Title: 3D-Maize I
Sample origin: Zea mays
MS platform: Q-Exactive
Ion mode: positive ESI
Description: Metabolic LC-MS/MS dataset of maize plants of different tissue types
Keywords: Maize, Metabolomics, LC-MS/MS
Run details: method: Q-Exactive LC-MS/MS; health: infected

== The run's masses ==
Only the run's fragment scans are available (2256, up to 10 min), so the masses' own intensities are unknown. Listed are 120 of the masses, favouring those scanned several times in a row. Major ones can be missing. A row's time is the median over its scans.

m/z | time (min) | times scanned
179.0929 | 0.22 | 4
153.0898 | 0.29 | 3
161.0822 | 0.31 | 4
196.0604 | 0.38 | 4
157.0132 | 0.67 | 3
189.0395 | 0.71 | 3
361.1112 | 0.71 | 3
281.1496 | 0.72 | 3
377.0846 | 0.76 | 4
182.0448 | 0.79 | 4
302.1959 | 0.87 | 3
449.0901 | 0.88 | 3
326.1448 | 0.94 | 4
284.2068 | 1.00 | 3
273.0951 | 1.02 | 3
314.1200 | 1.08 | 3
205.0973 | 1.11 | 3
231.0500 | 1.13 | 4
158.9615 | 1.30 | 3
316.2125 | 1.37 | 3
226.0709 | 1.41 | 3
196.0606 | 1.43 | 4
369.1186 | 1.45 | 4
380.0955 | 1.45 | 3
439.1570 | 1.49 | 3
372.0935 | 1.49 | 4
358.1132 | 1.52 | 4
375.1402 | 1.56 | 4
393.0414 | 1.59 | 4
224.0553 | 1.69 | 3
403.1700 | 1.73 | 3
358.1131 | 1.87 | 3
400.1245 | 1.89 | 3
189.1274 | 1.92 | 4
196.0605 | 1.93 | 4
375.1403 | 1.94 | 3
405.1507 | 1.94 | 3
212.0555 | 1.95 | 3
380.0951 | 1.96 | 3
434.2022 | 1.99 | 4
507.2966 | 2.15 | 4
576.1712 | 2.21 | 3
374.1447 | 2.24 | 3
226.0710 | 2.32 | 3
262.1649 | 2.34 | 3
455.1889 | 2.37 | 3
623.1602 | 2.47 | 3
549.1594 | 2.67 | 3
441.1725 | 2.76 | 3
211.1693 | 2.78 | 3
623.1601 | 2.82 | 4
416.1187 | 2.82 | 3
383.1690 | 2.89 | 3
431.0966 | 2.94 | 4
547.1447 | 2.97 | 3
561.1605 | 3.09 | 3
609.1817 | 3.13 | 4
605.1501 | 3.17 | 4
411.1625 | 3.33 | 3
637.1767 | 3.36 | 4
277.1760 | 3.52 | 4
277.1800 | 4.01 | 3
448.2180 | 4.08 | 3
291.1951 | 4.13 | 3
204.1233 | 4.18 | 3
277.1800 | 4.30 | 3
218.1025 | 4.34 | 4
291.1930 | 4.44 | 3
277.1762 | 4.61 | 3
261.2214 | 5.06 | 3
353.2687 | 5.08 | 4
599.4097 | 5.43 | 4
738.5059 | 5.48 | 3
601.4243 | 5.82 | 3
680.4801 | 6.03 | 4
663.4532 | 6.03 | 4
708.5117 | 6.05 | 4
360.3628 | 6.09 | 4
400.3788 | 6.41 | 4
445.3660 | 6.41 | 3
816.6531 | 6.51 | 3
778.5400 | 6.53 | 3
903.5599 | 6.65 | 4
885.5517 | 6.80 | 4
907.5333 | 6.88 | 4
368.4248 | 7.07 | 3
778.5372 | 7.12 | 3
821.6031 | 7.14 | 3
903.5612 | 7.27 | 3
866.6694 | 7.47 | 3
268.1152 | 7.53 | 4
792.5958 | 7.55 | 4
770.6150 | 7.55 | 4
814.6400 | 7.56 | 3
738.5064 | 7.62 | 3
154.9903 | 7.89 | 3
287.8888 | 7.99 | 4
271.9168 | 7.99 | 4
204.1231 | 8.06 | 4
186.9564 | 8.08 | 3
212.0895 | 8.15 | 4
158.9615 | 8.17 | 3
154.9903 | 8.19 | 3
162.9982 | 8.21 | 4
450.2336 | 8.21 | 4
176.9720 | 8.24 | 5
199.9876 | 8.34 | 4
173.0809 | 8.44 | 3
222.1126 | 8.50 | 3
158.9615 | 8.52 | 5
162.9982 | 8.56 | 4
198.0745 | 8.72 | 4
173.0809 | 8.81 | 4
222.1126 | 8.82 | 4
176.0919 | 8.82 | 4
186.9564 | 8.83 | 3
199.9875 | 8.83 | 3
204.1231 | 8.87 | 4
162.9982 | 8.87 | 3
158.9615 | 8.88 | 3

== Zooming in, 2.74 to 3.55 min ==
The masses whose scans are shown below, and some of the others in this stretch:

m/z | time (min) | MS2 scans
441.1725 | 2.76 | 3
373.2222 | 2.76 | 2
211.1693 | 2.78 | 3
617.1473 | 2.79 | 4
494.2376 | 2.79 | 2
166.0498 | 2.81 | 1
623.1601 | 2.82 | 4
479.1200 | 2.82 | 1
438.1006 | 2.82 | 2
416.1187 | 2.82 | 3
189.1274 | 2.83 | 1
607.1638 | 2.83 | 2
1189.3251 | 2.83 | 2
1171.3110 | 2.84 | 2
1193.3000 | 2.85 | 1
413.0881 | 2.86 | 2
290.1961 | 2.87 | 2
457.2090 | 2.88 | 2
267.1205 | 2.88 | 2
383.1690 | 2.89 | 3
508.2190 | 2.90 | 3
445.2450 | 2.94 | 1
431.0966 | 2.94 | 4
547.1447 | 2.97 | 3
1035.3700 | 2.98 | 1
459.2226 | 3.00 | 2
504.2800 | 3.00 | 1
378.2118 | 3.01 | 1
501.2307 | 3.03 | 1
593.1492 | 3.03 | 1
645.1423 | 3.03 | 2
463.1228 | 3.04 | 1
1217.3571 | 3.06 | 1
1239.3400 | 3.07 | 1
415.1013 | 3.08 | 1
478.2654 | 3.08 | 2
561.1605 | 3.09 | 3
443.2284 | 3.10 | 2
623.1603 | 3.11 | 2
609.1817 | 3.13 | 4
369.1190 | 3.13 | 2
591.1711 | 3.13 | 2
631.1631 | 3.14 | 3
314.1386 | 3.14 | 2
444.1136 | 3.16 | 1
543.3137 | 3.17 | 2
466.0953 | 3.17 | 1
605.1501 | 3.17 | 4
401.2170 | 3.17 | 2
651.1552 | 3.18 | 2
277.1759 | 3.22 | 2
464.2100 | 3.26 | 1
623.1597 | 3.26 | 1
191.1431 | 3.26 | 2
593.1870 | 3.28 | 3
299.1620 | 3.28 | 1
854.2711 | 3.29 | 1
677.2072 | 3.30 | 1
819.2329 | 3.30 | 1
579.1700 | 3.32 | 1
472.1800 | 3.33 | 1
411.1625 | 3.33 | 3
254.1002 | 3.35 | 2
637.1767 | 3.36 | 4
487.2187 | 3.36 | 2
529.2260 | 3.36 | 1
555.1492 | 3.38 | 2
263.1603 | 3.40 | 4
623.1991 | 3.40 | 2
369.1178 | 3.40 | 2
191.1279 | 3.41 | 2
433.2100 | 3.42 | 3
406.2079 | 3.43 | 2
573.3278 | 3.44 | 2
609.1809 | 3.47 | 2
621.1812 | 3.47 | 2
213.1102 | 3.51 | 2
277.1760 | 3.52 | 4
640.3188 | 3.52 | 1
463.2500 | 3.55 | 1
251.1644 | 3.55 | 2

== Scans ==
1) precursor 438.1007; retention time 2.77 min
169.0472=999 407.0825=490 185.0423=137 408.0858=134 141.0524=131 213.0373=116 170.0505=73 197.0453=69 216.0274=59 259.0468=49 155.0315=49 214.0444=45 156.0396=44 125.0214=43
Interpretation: C17H21NNaO11+; most likely C17H21NO11 as [M+Na]+. No structure assigned. Another ion of the same compound would help confirm this.
Peak formulas, by exact mass: 125.0214 C4H6NaO3+; 141.0524 C5H10NaO3+; 155.0315 C5H8NaO4+; 169.0472 C6H10NaO4+; 185.0423 C6H10NaO5+; 197.0453 C9H9O5+; 213.0373 C7H10NaO6+; 216.0274 C9H7NNaO4+; 407.0825 C16H18NNaO10+•

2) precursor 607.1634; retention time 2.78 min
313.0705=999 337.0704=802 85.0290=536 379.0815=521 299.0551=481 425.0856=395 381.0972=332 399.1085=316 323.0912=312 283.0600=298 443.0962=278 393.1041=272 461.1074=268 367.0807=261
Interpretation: C28H31O15+; most likely C28H30O15 as [M+H]+. No structure assigned. Likely class: Flavonoids.
Peak formulas, by exact mass: 85.0290 C4H5O2+; 283.0600 C16H11O5+; 299.0551 C16H11O6+; 313.0705 C17H13O6+; 323.0912 C19H15O5+; 337.0704 C19H13O6+; 367.0807 C20H15O7+; 379.0815 C21H15O7+; 381.0972 C21H17O7+; 393.1041 C15H21O12+; 399.1085 C21H19O8+; 425.0856 C22H17O9+; 443.0962 C22H19O10+; 461.1074 C22H21O11+

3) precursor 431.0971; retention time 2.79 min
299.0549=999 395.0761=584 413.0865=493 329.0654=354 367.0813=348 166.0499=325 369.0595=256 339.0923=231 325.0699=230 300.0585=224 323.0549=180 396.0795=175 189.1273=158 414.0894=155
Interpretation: C21H19O10+; most likely C21H18O10 as [M+H]+. No structure assigned. Likely class: Flavonoids.
Peak formulas, by exact mass: 299.0549 C16H11O6+; 323.0549 C18H11O6+; 325.0699 C18H13O6+; 329.0654 C17H13O7+; 367.0813 C20H15O7+; 369.0595 C19H13O8+; 395.0761 C21H15O8+; 413.0865 C21H17O9+
Possible structures for C21H18O10 [M+H]+ (probability): Derhamnosylmaysin, CC1OC(c2c(O)cc3oc(-c4ccc(O)c(O)c4)cc(=O)c3c2O)C(O)C(O)C1=O, p=12%; not listed, p=88%

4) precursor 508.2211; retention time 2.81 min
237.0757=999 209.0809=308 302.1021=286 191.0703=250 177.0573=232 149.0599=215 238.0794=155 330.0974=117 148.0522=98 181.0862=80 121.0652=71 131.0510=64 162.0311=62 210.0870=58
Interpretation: Best ion formula, uncertain: C25H34NO10+.
Peak formulas, by exact mass: 121.0652 C8H9O+; 149.0599 C9H9O2+; 177.0573 C13H7N+•; 181.0862 C10H13O3+; 191.0703 C11H11O3+; 209.0809 C11H13O4+; 237.0757 C12H13O5+; 302.1021 C16H16NO5+; 330.0974 C17H16NO6+

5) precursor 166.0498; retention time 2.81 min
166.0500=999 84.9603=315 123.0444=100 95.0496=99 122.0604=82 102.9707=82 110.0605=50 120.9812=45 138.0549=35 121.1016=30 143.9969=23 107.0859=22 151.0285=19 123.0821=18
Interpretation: Ion formula C8H8NO3+; adduct and structure open. Possibly formed in the source.

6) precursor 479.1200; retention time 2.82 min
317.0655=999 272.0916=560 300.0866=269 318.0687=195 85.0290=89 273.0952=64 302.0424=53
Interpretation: Ion formula C22H23O12+; adduct and structure open.

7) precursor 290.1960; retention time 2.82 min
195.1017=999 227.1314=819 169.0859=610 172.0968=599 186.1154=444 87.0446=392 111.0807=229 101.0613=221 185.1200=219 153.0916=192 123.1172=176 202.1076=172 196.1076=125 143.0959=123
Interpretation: Best ion formula, uncertain: C14H28NO5+.
Peak formulas, by exact mass: 87.0446 C4H7O2+; 111.0807 C7H11O+; 123.1172 C9H15+; 153.0916 C9H13O2+; 172.0968 C8H14NO3+; 185.1200 C13H15N+•; 195.1017 C11H15O3+; 202.1076 C9H16NO4+

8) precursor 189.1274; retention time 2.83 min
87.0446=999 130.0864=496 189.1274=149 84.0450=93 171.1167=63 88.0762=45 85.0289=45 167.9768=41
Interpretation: Best ion formula, uncertain: C13H17O+. Possibly formed in the source. Some main peaks are unassigned, so the spectrum may be mixed.

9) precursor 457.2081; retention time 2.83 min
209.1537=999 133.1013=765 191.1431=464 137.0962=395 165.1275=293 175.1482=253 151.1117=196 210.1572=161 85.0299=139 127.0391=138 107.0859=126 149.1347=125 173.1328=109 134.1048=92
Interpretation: C22H33O10+; most likely C22H32O10 as [M+H]+. No structure assigned. Likely class: Fatty Acyls.
Peak formulas, by exact mass: 107.0859 C8H11+; 127.0391 C6H7O3+; 133.1013 C10H13+; 137.0962 C9H13O+; 151.1117 C10H15O+; 165.1275 C11H17O+; 173.1328 C13H17+; 175.1482 C13H19+; 191.1431 C13H19O+; 209.1537 C13H21O2+
Possible structures for C22H32O10 [M+H]+ (probability): CC1=CC(=O)CC(C)(C)C1C=CC(C)OC1OC(COC(=O)CC(=O)O)C(O)C(O)C1O (in silico), p=19%; not listed, p=81%

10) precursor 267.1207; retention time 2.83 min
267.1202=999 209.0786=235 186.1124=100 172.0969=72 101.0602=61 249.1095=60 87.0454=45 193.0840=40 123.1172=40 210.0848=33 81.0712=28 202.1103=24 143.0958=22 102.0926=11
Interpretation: Best ion formula, uncertain: C12H20NaO5+. This scan alone may not settle the call.
Peak formulas, by exact mass: 101.0602 C5H9O2+; 123.1172 C9H15+; 193.0840 C9H14NaO3+; 209.0786 C9H14NaO4+; 249.1095 C12H18NaO4+; 267.1202 precursor

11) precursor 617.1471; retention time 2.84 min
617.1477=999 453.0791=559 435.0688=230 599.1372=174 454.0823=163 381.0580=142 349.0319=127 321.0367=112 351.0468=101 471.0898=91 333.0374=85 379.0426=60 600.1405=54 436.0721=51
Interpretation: Likely 2''-O-rhamnosylisoorietin, CC1OC(OC2C(c3c(O)cc4oc(-c5ccc(O)c(O)c5)cc(=O)c4c3O)OC(CO)C(O)C2O)C(O)C(O)C1O or a close isomer (C27H30O15, [M+Na]+).
Peak formulas, by exact mass: 321.0367 C16H10NaO6+; 333.0374 C17H10NaO6+; 349.0319 C17H10NaO7+; 351.0468 C17H12NaO7+; 379.0426 C18H12NaO8+; 381.0580 C18H14NaO8+; 435.0688 C21H16NaO9+; 453.0791 C21H18NaO10+; 471.0898 C21H20NaO11+; 599.1372 C27H28NaO14+; 617.1477 precursor
Possible structures for C27H30O15 [M+Na]+ (probability): 2''-O-rhamnosylisoorietin, CC1OC(OC2C(c3c(O)cc4oc(-c5ccc(O)c(O)c5)cc(=O)c4c3O)OC(CO)C(O)C2O)C(O)C(O)C1O, p=33%; Orientin 2''-O-rhamnoside, CC1OC(OC2C(c3c(O)cc(O)c4c(=O)cc(-c5ccc(O)c(O)c5)oc34)OC(CO)C(O)C2O)C(O)C(O)C1O, p=4%; not listed, p=63%

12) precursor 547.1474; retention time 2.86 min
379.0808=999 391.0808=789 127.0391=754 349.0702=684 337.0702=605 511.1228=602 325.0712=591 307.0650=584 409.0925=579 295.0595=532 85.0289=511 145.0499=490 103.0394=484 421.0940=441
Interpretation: Tentatively Isoschaftoside, O=c1cc(-c2ccc(O)cc2)oc2c(C3OC(CO)C(O)C(O)C3O)c(O)c(C3OCC(O)C(O)C3O)c(O)c12 or a related isomer (C26H28O14, [M+H-H2O]+). This scan alone may not settle the call.
Peak formulas, by exact mass: 85.0289 C4H5O2+; 103.0394 C4H7O3+; 127.0391 C6H7O3+; 145.0499 C6H9O4+; 295.0595 C17H11O5+; 307.0650 C11H15O10+; 325.0712 C18H13O6+; 337.0702 C19H13O6+; 349.0702 C20H13O6+; 379.0808 C21H15O7+; 409.0925 C22H17O8+; 421.0940 C23H17O8+; 511.1228 C26H23O11+

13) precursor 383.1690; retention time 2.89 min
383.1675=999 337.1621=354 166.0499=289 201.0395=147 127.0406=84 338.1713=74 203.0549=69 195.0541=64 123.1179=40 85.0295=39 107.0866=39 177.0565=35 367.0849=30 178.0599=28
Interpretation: C17H28NaO8+; most likely C17H28O8 as [M+Na]+. No structure assigned. This scan alone may not settle the call.
Peak formulas, by exact mass: 85.0295 C4H5O2+; 107.0866 C8H11+; 123.1179 C9H15+; 201.0395 C8H9O6+; 203.0549 C8H11O6+; 337.1621 C16H26NaO6+; 383.1675 precursor

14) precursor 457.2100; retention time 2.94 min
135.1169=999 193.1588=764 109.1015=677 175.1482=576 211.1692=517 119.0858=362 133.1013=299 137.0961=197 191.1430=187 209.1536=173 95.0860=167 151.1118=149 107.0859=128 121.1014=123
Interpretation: Small ions: 151.1118 C10H15O+, 137.0961 C9H13O+, 135.1169 C10H15+, 133.1013 C10H13+, 121.1014 C9H13+, 119.0858 C9H11+, 109.1015 C8H13+, 107.0859 C8H11+, 95.0860 C7H11+.

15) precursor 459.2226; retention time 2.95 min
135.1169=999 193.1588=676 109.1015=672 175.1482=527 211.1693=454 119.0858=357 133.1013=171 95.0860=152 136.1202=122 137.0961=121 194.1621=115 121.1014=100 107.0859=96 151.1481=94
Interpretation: Tentatively CC1=CC(=O)CC(C)(C)C1CCC(C)OC1OC(COC(=O)CC(=O)O)C(O)C(O)C1O or a related isomer (C22H34O10, [M+H]+). Likely class: Fatty Acyls.
Peak formulas, by exact mass: 95.0860 C7H11+; 107.0859 C8H11+; 109.1015 C8H13+; 119.0858 C9H11+; 121.1014 C9H13+; 133.1013 C10H13+; 135.1169 C10H15+; 137.0961 C9H13O+; 151.1481 C11H19+; 175.1482 C13H19+; 193.1588 C13H21O+; 211.1693 C13H23O2+

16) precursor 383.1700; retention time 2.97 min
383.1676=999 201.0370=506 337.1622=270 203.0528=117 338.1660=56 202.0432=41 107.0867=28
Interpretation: C17H28NaO8+; most likely C17H28O8 as [M+Na]+. No structure assigned.
Peak formulas, by exact mass: 201.0370 C6H10NaO6+; 203.0528 C6H12NaO6+; 337.1622 C16H26NaO6+; 383.1676 precursor

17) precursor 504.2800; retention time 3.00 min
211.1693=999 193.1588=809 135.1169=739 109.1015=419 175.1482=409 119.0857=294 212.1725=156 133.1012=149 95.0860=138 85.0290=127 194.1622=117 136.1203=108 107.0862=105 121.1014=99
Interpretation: C24H42NO10+; most likely C24H38O10 as [M+NH4]+. No structure assigned. Likely class: Fatty Acyls.
Peak formulas, by exact mass: 85.0290 C4H5O2+; 95.0860 C7H11+; 107.0862 C8H11+; 109.1015 C8H13+; 119.0857 C9H11+; 121.1014 C9H13+; 133.1012 C10H13+; 135.1169 C10H15+; 175.1482 C13H19+; 193.1588 C13H21O+; 211.1693 C13H23O2+

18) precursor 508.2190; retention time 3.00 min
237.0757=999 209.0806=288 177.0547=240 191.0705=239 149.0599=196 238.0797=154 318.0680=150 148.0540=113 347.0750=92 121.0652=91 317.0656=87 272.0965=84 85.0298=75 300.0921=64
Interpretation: C25H34NO10+; most likely C25H30O10 as [M+NH4]+. No structure assigned.
Peak formulas, by exact mass: 121.0652 C8H9O+; 149.0599 C9H9O2+; 177.0547 C10H9O3+; 191.0705 C11H11O3+; 209.0806 C11H13O4+; 237.0757 C12H13O5+; 300.0921 C9H18NO10+; 317.0656 C16H13O7+

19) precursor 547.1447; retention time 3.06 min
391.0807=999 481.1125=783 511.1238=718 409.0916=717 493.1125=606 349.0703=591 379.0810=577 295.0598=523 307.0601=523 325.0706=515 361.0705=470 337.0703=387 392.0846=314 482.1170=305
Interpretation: Ion formula C26H27O13+; adduct and structure open. Likely class: Flavonoids.
Peak formulas, by exact mass: 295.0598 C17H11O5+; 307.0601 C18H11O5+; 325.0706 C18H13O6+; 337.0703 C19H13O6+; 349.0703 C20H13O6+; 379.0810 C21H15O7+; 409.0916 C22H17O8+; 481.1125 C25H21O10+; 493.1125 C26H21O10+; 511.1238 C26H23O11+

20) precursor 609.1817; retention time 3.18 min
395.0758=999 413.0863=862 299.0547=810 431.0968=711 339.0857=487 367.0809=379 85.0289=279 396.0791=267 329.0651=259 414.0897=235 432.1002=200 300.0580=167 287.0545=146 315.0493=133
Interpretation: C28H33O15+; most likely C28H32O15 as [M+H]+. No structure assigned.
Peak formulas, by exact mass: 85.0289 C4H5O2+; 287.0545 C15H11O6+; 299.0547 C16H11O6+; 315.0493 C16H11O7+; 329.0651 C17H13O7+; 339.0857 C19H15O6+; 367.0809 C20H15O7+; 413.0863 C21H17O9+; 431.0968 C21H19O10+

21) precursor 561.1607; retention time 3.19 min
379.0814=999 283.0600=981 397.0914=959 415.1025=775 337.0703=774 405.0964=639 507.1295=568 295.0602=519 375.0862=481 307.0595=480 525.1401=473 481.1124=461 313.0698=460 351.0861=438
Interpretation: Likely cassiaoccidentalin A, CC1OC(c2c(O)cc3oc(-c4ccc(O)cc4)cc(=O)c3c2O)C(OC2OC(C)C(O)C(O)C2O)C(=O)C1O or a close isomer (C27H28O13, [M+H]+). Likely class: Flavonoids.
Peak formulas, by exact mass: 283.0600 C16H11O5+; 295.0602 C17H11O5+; 307.0595 C18H11O5+; 313.0698 C17H13O6+; 337.0703 C19H13O6+; 351.0861 C20H15O6+; 379.0814 C21H15O7+; 397.0914 C21H17O8+; 415.1025 C21H19O9+; 481.1124 C25H21O10+; 507.1295 C27H23O10+; 525.1401 C27H25O11+

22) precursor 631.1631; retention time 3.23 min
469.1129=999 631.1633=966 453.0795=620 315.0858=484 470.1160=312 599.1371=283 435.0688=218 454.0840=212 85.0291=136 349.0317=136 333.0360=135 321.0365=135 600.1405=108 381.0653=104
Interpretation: Comes out with scan 20, and together they fit one molecule, C28H32O15, as [M+H]+ there and [M+Na]+ here. That would make the ion C28H32NaO15+.
Peak formulas, by exact mass: 85.0291 C4H5O2+; 321.0365 C16H10NaO6+; 333.0360 C17H10NaO6+; 349.0317 C17H10NaO7+; 435.0688 C21H16NaO9+; 453.0795 C21H18NaO10+; 599.1371 C27H28NaO14+; 631.1633 precursor

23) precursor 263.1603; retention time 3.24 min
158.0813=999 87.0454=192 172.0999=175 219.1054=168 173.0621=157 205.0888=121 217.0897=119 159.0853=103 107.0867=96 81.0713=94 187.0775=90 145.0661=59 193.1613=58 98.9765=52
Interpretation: Best ion formula, uncertain: C11H23N2O5+. This scan alone may not settle the call.
Peak formulas, by exact mass: 158.0813 C7H12NO3+; 172.0999 C11H12N2+•

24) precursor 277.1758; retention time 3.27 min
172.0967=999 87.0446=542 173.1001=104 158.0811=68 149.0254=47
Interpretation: Best ion formula, uncertain: C12H25N2O5+.
Peak formulas, by exact mass: 87.0446 C4H7O2+; 158.0811 C7H12NO3+; 172.0967 C8H14NO3+

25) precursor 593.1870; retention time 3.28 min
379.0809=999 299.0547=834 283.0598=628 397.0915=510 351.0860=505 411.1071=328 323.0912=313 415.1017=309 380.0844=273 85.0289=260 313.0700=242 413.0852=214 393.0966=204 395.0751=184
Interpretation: C28H33O14+; most likely C28H32O14 as [M+H]+. No structure assigned.
Peak formulas, by exact mass: 85.0289 C4H5O2+; 283.0598 C16H11O5+; 299.0547 C16H11O6+; 313.0700 C17H13O6+; 323.0912 C19H15O5+; 351.0860 C20H15O6+; 397.0915 C21H17O8+; 411.1071 C22H19O8+; 415.1017 C21H19O9+

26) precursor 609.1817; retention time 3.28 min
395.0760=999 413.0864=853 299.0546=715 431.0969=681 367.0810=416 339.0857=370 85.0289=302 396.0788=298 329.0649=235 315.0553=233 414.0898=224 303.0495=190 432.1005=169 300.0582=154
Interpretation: Ion formula C28H33O15+; adduct and structure open. Likely class: Flavonoids.
Peak formulas, by exact mass: 85.0289 C4H5O2+; 299.0546 C16H11O6+; 303.0495 C15H11O7+; 315.0553 C9H15O12+; 329.0649 C17H13O7+; 339.0857 C19H15O6+; 367.0810 C20H15O7+; 413.0864 C21H17O9+; 431.0969 C21H19O10+

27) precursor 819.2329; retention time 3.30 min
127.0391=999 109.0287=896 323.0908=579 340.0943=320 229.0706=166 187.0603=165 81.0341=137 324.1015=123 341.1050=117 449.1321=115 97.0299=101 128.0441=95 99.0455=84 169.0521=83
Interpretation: Small ions: 127.0391 C6H7O3+, 109.0287 C6H5O2+, 81.0341 C5H5O+.

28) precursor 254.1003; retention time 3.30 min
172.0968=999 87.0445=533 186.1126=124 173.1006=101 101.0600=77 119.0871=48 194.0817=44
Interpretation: [M+Na]+ of C10H17NO5; best candidate, uncertain: 2-[acetyl(2-acetyloxyethyl)amino]ethyl acetate, CC(=O)OCCN(CCOC(C)=O)C(C)=O. Likely class: Carboxylic acids and derivatives.
Peak formulas, by exact mass: 87.0445 C4H7O2+; 101.0600 C5H9O2+; 172.0968 C8H14NO3+; 186.1126 C9H16NO3+; 194.0817 C10H12NO3+
Possible structures for C10H17NO5 [M+Na]+ (probability): 2-[acetyl(2-acetyloxyethyl)amino]ethyl acetate, CC(=O)OCCN(CCOC(C)=O)C(C)=O, p=64%; not listed, p=36%

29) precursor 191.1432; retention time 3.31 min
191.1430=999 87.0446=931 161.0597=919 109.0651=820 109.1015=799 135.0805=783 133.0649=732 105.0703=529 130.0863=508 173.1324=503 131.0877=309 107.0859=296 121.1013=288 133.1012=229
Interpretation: Ion formula C13H19O+; adduct and structure open.
Peak formulas, by exact mass: 105.0703 C8H9+; 107.0859 C8H11+; 109.0651 C7H9O+; 109.1015 C8H13+; 121.1013 C9H13+; 133.0649 C9H9O+; 133.1012 C10H13+; 135.0805 C9H11O+; 173.1324 C13H17+; 191.1430 precursor
Possible structures for C13H18O [M+H]+ (probability): 4-(2,6,6-trimethylcyclohex-2-en-1-ylidene)but-3-en-2-one, CC(=O)C=C=C1C(C)=CCCC1(C)C, p=36%; 4-[(E)-but-2-enylidene]-3,5,5-trimethylcyclohex-2-en-1-one, CC=CC=C1C(C)=CC(=O)CC1(C)C, p=7%; 4,8,8a-trimethyl-1,4a,5,6-tetrahydronaphthalen-2-one, CC1=CC(=O)CC2(C)C(C)=CCCC12, p=4%; not listed, p=53%

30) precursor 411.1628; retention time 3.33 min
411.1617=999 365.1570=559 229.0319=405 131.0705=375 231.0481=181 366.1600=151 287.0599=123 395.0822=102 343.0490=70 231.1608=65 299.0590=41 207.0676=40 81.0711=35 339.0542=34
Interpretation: C18H28NaO9+; most likely C18H28O9 as [M+Na]+. No structure assigned. Another ion of the same compound would help confirm this.
Peak formulas, by exact mass: 131.0705 C6H11O3+; 229.0319 C7H10NaO7+; 231.0481 C7H12NaO7+; 365.1570 C17H26NaO7+; 411.1617 precursor

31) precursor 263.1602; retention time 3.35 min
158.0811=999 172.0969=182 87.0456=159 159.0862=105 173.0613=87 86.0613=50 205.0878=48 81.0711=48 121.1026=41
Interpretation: Best ion formula, uncertain: C11H23N2O5+. Another ion of the same compound would help confirm this.
Peak formulas, by exact mass: 158.0811 C7H12NO3+; 172.0969 C8H14NO3+

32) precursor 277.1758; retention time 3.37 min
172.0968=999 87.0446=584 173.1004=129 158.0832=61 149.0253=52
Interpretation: Best ion formula, uncertain: C12H25N2O5+.
Peak formulas, by exact mass: 87.0446 C4H7O2+; 172.0968 C8H14NO3+

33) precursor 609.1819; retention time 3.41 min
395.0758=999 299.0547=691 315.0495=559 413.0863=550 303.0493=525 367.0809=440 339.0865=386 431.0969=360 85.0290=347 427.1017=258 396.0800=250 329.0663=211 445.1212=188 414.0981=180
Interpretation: Ion formula C28H33O15+; adduct and structure open. Likely class: Flavonoids.
Peak formulas, by exact mass: 85.0290 C4H5O2+; 299.0547 C16H11O6+; 303.0493 C15H11O7+; 315.0495 C16H11O7+; 329.0663 C17H13O7+; 339.0865 C19H15O6+; 367.0809 C20H15O7+; 413.0863 C21H17O9+; 427.1017 C22H19O9+; 431.0969 C21H19O10+; 445.1212 C15H25O15+

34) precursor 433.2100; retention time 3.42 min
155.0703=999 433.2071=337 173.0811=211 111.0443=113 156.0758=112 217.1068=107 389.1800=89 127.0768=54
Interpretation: Small ions: 155.0703 C8H11O3+, 111.0443 C6H7O2+.

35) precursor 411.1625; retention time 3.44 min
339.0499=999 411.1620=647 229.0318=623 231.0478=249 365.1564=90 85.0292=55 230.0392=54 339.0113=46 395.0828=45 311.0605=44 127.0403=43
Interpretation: Ion formula C18H28NaO9+; adduct and structure open. Another ion of the same compound would help confirm this.

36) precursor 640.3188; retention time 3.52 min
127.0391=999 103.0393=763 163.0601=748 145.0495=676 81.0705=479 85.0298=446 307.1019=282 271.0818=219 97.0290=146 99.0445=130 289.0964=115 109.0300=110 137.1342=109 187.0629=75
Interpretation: C28H50NO15+; most likely C28H46O15 as [M+NH4]+. No structure assigned. Likely class: Saccharolipids.
Peak formulas, by exact mass: 81.0705 C6H9+; 97.0290 C5H5O2+; 99.0445 C5H7O2+; 103.0393 C4H7O3+; 127.0391 C6H7O3+; 145.0495 C6H9O4+; 163.0601 C6H11O5+; 271.0818 C12H15O7+; 307.1019 C12H19O9+

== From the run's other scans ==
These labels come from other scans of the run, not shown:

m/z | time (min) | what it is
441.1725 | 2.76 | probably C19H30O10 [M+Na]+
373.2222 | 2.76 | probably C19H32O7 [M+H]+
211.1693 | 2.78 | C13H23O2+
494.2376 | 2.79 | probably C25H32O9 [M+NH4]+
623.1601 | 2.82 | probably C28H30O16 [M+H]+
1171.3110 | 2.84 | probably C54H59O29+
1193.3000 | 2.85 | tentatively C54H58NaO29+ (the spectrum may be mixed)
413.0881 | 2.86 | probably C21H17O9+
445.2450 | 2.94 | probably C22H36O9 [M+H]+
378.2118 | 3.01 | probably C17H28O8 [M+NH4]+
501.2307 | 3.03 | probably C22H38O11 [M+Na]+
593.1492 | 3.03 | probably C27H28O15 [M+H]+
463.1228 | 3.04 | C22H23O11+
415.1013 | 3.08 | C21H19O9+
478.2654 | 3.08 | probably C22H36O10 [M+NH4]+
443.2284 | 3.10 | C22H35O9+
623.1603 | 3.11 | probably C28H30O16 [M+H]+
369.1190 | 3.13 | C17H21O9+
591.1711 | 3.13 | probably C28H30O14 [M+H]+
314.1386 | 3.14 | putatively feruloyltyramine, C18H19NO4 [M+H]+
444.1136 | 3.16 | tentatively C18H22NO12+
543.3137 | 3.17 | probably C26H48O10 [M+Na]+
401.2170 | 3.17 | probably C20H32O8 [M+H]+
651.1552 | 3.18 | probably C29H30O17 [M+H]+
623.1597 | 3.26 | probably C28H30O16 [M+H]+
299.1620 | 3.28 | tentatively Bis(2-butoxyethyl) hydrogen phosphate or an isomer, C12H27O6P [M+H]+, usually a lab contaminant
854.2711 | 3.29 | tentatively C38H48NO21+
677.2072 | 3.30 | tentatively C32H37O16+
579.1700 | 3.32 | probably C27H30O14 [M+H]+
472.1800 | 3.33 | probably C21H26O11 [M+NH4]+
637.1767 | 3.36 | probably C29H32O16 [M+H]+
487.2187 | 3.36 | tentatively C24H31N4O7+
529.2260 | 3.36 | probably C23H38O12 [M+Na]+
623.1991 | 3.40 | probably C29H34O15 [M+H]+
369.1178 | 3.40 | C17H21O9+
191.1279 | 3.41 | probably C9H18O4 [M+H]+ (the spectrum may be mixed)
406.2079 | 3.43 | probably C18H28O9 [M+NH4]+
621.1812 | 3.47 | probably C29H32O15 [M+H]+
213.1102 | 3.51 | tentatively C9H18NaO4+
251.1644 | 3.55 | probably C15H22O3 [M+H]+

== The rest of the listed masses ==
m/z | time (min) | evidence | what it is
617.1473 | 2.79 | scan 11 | likely 2''-O-rhamnosylisoorietin or an isomer, C27H30O15 [M+Na]+
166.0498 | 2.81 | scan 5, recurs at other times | probably C8H8NO3+ (perhaps background, or a peak's tail)
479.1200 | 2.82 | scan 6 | probably C22H23O12+
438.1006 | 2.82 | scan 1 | probably C17H21NO11 [M+Na]+
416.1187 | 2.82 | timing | probably [M+H]+ of the molecule that gives 438.1006 (C17H21NO11)
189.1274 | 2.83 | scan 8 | tentatively C13H17O+ (the spectrum may be mixed)
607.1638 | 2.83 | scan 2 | probably C28H30O15 [M+H]+
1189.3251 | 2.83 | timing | probably [2M+H]+ of the molecule that gives 617.1473 (likely 2''-O-rhamnosylisoorietin or an isomer)
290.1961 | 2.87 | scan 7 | tentatively C14H28NO5+
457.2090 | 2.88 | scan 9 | probably C22H32O10 [M+H]+
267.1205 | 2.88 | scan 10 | tentatively C12H20NaO5+
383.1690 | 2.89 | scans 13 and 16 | probably C17H28O8 [M+Na]+
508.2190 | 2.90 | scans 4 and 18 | probably C25H30O10 [M+NH4]+
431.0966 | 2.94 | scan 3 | probably C21H18O10 [M+H]+
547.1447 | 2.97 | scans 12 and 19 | tentatively Isoschaftoside or an isomer, C26H28O14 [M+H-H2O]+
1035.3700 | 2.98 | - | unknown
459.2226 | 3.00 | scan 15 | tentatively CC1=CC(=O)CC(C)(C)C1CCC(C)OC1OC(COC(=O)CC(=O)O)C(O)C(O)C1O or an isomer, C22H34O10 [M+H]+
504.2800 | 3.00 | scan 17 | probably C24H38O10 [M+NH4]+
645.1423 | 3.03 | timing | probably [M+Na]+ of the molecule that gives 623.1603 (C28H30O16)
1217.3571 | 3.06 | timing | probably [2M+H]+ of the molecule that gives 609.1817 (C28H32O15)
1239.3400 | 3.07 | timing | probably [2M+Na]+ of the molecule that gives 609.1817 (C28H32O15)
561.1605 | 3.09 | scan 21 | likely cassiaoccidentalin A or an isomer, C27H28O13 [M+H]+
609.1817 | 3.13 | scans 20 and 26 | probably C28H32O15 [M+H]+
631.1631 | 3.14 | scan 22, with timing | probably [M+Na]+ of the molecule that gives 609.1817 (C28H32O15)
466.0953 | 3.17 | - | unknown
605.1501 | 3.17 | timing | probably [M+H-H2O]+ of the molecule that gives 623.1603 (C28H30O16)
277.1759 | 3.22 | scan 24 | tentatively C12H25N2O5+
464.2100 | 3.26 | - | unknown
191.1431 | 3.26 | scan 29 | C13H19O+
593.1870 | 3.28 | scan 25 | probably C28H32O14 [M+H]+
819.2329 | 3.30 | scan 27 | unknown
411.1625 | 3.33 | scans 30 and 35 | probably C18H28O9 [M+Na]+
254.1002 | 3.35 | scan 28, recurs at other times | tentatively 2-[acetyl(2-acetyloxyethyl)amino]ethyl acetate, C10H17NO5 [M+Na]+, usually a lab contaminant (perhaps background, or a peak's tail)
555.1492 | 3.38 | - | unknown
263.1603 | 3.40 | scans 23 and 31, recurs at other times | tentatively C11H23N2O5+ (perhaps background, or a peak's tail)
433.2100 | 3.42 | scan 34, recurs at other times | unknown (perhaps background, or a peak's tail)
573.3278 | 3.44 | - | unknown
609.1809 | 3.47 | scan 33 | C28H33O15+
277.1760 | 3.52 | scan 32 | tentatively C12H25N2O5+
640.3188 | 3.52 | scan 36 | probably C28H46O15 [M+NH4]+
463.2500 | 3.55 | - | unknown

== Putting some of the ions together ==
- At 2.79 min, 2 masses probably come from one molecule, likely 2''-O-rhamnosylisoorietin or an isomer (C27H30O15): 617.1473 [M+Na]+ and 1189.3251 [2M+H]+.
- At 2.82 min, 2 masses probably come from one molecule, C17H21NO11: 438.1006 [M+Na]+ and 416.1187 [M+H]+.
- At 3.11 min, 3 masses probably come from one molecule, C28H30O16: 623.1603 [M+H]+, 645.1423 [M+Na]+ and 605.1501 [M+H-H2O]+.
- At 3.13 min, 4 masses probably come from one molecule, C28H32O15: 609.1817 [M+H]+, 631.1631 [M+Na]+, 1217.3571 [2M+H]+ and 1239.3400 [2M+Na]+.